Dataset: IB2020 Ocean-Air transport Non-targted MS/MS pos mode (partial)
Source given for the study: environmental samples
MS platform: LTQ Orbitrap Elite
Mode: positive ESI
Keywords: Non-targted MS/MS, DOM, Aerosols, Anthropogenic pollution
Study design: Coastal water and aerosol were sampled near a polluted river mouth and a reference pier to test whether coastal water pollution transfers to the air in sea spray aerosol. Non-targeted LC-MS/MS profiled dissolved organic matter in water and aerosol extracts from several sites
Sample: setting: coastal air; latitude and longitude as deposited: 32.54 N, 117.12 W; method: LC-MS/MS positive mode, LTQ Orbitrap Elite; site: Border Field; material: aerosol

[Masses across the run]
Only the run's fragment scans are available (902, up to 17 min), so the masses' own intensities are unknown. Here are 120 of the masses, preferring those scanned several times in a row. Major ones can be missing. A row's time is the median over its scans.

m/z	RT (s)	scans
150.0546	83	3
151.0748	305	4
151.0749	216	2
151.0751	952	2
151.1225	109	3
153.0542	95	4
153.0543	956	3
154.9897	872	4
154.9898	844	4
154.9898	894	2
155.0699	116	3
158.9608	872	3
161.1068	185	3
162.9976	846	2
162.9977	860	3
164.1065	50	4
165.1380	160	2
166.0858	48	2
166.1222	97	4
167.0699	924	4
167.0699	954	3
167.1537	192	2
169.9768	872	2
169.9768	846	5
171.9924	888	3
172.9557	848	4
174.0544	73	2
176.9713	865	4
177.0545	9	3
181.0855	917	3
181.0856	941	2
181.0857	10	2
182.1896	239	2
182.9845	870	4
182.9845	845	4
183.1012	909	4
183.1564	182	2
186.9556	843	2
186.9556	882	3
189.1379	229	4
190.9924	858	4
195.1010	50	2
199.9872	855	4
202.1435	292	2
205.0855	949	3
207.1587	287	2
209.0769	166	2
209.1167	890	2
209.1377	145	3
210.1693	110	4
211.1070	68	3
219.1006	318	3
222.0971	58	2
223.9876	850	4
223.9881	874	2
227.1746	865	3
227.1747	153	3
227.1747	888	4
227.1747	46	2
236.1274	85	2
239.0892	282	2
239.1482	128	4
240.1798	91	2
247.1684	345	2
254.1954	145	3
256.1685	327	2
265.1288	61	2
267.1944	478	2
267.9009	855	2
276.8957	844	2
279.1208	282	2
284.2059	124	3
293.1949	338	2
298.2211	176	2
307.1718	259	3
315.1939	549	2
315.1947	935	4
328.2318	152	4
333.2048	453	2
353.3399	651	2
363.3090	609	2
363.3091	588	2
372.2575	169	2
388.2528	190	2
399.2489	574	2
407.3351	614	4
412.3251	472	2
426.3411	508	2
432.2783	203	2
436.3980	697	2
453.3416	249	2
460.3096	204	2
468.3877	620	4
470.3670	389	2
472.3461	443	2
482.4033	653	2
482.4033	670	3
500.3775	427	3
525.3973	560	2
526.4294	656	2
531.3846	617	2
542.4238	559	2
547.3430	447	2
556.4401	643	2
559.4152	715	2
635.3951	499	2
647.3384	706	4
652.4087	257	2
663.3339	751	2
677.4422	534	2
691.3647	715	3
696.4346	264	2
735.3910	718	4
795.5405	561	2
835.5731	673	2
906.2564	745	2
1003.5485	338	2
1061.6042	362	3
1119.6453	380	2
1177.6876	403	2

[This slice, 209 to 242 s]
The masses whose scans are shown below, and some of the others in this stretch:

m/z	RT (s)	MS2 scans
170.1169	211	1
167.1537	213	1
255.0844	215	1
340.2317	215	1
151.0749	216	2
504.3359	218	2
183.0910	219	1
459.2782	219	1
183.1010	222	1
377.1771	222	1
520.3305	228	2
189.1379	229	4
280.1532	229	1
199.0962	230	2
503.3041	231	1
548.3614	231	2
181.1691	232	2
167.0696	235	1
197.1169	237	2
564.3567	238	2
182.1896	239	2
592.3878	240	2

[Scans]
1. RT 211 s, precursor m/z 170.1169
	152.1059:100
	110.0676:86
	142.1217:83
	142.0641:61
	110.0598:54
Likely formula C9H15NO2 ([M+H]+, ion C9H16NO2+).
Fragment ions:
- 110.0598: C6H8NO+
- 142.1217: C8H16NO+
- 152.1059: C9H14NO+
Structure candidates for C9H15NO2 [M+H]+, most likely first:
- 0.11 Piperidione, CCC1(CC)C(=O)CCNC1=O
- 0.89 not listed

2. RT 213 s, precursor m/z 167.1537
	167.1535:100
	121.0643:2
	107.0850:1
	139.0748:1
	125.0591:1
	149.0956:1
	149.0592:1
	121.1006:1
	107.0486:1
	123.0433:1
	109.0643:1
Ion formula probably C10H19N2+. This ion alone may not settle the call.

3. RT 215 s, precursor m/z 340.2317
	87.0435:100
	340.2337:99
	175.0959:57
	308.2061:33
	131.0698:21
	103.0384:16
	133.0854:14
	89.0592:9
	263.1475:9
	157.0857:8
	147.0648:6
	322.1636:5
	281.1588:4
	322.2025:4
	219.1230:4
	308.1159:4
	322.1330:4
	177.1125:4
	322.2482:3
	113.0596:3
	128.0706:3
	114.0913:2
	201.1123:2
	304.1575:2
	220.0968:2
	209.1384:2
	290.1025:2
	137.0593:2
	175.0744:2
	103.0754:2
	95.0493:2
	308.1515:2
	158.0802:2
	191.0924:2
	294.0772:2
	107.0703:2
Mass differences fit CH4O to 308.2061. Formula candidates: C15H34NO7+ 0.72. If C15H34NO7+: fragments: 308.2061 C14H30NO6+, 281.1588 C12H25O7+, 263.1475 C12H23O6+, 175.0959 C8H15O4+, 157.0857 C8H13O3+, 147.0648 C6H11O4+, 133.0854 C6H13O3+, 131.0698 C6H11O3+, 103.0384 C4H7O3+, 89.0592 C4H9O2+, 87.0435 C4H7O2+. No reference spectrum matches.

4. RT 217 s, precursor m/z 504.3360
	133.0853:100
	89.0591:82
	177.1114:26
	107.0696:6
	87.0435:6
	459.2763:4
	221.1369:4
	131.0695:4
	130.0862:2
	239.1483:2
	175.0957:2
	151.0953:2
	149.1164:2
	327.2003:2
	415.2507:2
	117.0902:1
[M+NH4]+ of C22H46O11; best candidate, uncertain: CCOCCOCCOCCOCCOCCOCCOCCOCCOCCOCCO. Class: Organooxygen compounds.
Fragment ions:
- 87.0435: C4H7O2+
- 89.0591: C4H9O2+
- 107.0696: C4H11O3+
- 133.0853: C6H13O3+
- 177.1114: C8H17O4+
Structure candidates for C22H46O11 [M+NH4]+, most likely first:
- 0.64 CCOCCOCCOCCOCCOCCOCCOCCOCCOCCOCCO
- 0.03 OCCOCCOCCOCCOCCCCOCCOCCOCCOCCOCCO
- 0.33 not listed

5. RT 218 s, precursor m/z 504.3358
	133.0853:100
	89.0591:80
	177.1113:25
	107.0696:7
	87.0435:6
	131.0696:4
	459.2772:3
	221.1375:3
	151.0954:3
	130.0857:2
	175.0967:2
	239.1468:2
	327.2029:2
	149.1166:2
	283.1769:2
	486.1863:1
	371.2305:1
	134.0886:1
[M+NH4]+ of C22H46O11; best candidate, uncertain: CCOCCOCCOCCOCCOCCOCCOCCOCCOCCOCCO. Class: Organooxygen compounds.
Fragment ions:
- 87.0435: C4H7O2+
- 89.0591: C4H9O2+
- 107.0696: C4H11O3+
- 131.0696: C6H11O3+
- 133.0853: C6H13O3+
- 177.1113: C8H17O4+
Structure candidates for C22H46O11 [M+NH4]+, most likely first:
- 0.64 CCOCCOCCOCCOCCOCCOCCOCCOCCOCCOCCO
- 0.03 OCCOCCOCCOCCOCCCCOCCOCCOCCOCCOCCO
- 0.33 not listed

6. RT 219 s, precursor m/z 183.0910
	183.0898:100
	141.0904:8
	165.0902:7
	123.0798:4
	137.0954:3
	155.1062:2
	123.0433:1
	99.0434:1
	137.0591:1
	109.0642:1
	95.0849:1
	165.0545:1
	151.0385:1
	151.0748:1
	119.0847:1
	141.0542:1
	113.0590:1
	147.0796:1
Small ions: 119.0847 C9H11+, 95.0849 C7H11+. Formula: undetermined. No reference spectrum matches.

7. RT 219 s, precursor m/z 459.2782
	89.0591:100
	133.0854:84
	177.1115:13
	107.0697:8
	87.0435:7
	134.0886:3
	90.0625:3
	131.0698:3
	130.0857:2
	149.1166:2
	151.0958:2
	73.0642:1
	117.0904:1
Likely decaethylene glycol, OCCOCCOCCOCCOCCOCCOCCOCCOCCOCCO (C20H42O11, [M+H]+). Class: Organooxygen compounds.
Fragment ions:
- 87.0435: C4H7O2+
- 89.0591: C4H9O2+ (*CCOCCO)
- 107.0697: C4H11O3+ (*OCCOCCO)
- 133.0854: C6H13O3+ (*CCOCCOCCO)
- 177.1115: C8H17O4+ (*CCOCCOCCOCCO)
Structure candidates for C20H42O11 [M+H]+, most likely first:
- 0.70 decaethylene glycol, OCCOCCOCCOCCOCCOCCOCCOCCOCCOCCO
- 0.30 not listed

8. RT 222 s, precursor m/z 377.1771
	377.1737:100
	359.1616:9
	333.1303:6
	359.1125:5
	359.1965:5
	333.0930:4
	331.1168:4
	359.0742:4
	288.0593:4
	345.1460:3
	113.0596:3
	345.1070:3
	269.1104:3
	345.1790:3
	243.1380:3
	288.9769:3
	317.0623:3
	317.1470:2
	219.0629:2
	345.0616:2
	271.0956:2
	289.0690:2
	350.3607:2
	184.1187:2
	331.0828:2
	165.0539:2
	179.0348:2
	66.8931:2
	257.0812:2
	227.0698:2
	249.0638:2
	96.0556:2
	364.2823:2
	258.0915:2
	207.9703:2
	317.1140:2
Composition C15H30NaO9+; not identified further. This ion alone may not settle the call.

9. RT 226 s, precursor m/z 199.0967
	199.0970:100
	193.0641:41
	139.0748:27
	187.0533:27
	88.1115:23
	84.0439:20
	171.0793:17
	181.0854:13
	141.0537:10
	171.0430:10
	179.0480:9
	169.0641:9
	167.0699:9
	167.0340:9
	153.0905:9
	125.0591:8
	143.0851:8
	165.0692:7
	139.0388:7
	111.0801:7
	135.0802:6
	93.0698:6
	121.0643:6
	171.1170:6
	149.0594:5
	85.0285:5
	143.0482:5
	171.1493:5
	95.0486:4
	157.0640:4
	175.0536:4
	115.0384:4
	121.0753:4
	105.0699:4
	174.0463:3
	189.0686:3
Mass differences fit H2O to 181.0854, CH4O to 167.0699, CH2O2 to 153.0905, C2H4O2 to 139.0748. Small ions: 171.0793 C12H11O+, 167.0699 C9H11O3+, 153.0905 C9H13O2+, 143.0851 C11H11+, 143.0482 C10H7O+, 141.0537 C7H9O3+, 139.0748 C8H11O2+, 139.0388 C7H7O3+, 135.0802 C9H11O+, 125.0591 C7H9O2+, 121.0643 C8H9O+, 115.0384 C5H7O3+, 111.0801 C7H11O+, 95.0486 C6H7O+, 93.0698 C7H9+, 85.0285 C4H5O2+. Formula: undetermined. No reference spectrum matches.

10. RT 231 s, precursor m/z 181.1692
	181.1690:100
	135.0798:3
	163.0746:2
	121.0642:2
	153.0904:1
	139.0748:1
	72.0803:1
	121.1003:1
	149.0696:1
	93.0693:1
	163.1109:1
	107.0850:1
Small ions: 121.1003 C9H13+, 107.0850 C8H11+, 93.0693 C7H9+, 72.0803 C4H10N+. Formula: undetermined. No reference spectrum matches.

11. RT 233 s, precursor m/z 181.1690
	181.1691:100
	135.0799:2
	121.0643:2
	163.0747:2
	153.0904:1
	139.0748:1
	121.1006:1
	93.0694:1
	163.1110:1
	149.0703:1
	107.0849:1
Small ions: 121.1006 C9H13+, 107.0849 C8H11+, 93.0694 C7H9+. Formula: undetermined. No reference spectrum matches.

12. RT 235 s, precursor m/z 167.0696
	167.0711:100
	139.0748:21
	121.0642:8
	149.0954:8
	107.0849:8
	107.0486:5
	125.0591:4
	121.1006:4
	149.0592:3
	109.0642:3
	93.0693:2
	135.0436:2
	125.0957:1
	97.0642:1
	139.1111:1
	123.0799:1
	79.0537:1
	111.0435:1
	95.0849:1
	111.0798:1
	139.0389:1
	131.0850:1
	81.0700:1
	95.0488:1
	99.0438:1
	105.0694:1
Mass differences fit CO to 139.0748, C2H2O to 125.0591, CH2O2 to 121.0642, C2H4O2 to 107.0486. Small ions: 139.0748 C8H11O2+, 125.0591 C7H9O2+, 121.0642 C8H9O+, 109.0642 C7H9O+, 107.0849 C8H11+, 107.0486 C7H7O+, 97.0642 C6H9O+, 93.0693 C7H9+. Formula: undetermined. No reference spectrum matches.

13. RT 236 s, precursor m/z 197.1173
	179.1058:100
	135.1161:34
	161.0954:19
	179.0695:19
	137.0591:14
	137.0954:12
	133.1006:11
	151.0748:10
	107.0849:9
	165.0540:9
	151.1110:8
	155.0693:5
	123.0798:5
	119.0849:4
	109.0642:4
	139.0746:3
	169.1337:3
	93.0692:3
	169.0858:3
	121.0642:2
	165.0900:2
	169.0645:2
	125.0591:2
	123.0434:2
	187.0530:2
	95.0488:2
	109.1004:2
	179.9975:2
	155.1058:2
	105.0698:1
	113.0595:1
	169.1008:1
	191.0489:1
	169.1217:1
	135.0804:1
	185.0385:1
Mass differences fit H2O to 179.1058, 2 H2O to 161.0954, C2H4O2 to 137.0954, CH2O2 + H2O to 133.1006. Small ions: 155.0693 C8H11O3+, 151.1110 C10H15O+, 151.0748 C9H11O2+, 137.0954 C9H13O+, 137.0591 C8H9O2+, 135.1161 C10H15+, 133.1006 C10H13+, 107.0849 C8H11+. Formula: undetermined. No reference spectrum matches.

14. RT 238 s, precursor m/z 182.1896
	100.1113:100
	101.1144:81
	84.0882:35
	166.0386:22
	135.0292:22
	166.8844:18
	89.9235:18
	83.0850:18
Composition C12H24N+; not identified further. A better scan would help confirm this. Some main peaks are unassigned, so the spectrum may be mixed.

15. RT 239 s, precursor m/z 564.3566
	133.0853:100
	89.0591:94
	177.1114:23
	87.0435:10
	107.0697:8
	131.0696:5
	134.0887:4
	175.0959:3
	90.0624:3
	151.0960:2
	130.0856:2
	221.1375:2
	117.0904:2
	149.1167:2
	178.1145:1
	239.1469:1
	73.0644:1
Level 3: C24H50O13 | [M+NH4]+ | dodecaethylene glycol or isomer | OCCOCCOCCOCCOCCOCCOCCOCCOCCOCCOCCOCCO. (Organic oxygen compounds / Organooxygen compounds).
Fragment ions:
- 73.0644: C4H9O+
- 87.0435: C4H7O2+
- 89.0591: C4H9O2+
- 117.0904: C6H13O2+
- 131.0696: C6H11O3+
- 133.0853: C6H13O3+
- 175.0959: C8H15O4+
- 177.1114: C8H17O4+
- 221.1375: C10H21O5+

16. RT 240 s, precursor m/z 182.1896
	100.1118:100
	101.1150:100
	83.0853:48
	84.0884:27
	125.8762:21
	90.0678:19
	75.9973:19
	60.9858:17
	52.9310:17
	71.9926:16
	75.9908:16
Composition C12H24N+; not identified further. A better scan would help confirm this. Some main peaks are unassigned, so the spectrum may be mixed.

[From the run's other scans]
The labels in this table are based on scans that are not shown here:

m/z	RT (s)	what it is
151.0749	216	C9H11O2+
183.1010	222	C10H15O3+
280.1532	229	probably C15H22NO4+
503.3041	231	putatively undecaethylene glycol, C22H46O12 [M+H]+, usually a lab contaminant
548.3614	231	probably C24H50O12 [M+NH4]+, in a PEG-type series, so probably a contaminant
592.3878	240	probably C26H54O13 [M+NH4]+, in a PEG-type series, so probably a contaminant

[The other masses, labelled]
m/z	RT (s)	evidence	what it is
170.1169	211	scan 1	probably C9H15NO2 [M+H]+
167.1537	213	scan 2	tentatively C10H19N2+
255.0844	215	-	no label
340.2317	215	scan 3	no label
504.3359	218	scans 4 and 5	tentatively CCOCCOCCOCCOCCOCCOCCOCCOCCOCCOCCO, C22H46O11 [M+NH4]+, usually a lab contaminant
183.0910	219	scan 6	no label
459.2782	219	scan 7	likely decaethylene glycol, C20H42O11 [M+H]+, usually a lab contaminant
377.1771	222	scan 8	probably C15H30NaO9+
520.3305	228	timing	probably [M+NH4]+ of the molecule that gives 503.3041 (putatively undecaethylene glycol), usually a lab contaminant
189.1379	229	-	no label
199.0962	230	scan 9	no label
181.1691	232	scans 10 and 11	no label
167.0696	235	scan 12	no label
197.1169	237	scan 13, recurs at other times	no label (perhaps background, or a peak's tail)
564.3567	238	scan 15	tentatively dodecaethylene glycol or an isomer, C24H50O13 [M+NH4]+, usually a lab contaminant
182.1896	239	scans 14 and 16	probably C12H24N+ (the spectrum may be mixed)

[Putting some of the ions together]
- At 231 s, 2 masses probably come from one molecule, putatively undecaethylene glycol (C22H46O12), usually a lab contaminant: 503.3041 [M+H]+ and 520.3305 [M+NH4]+.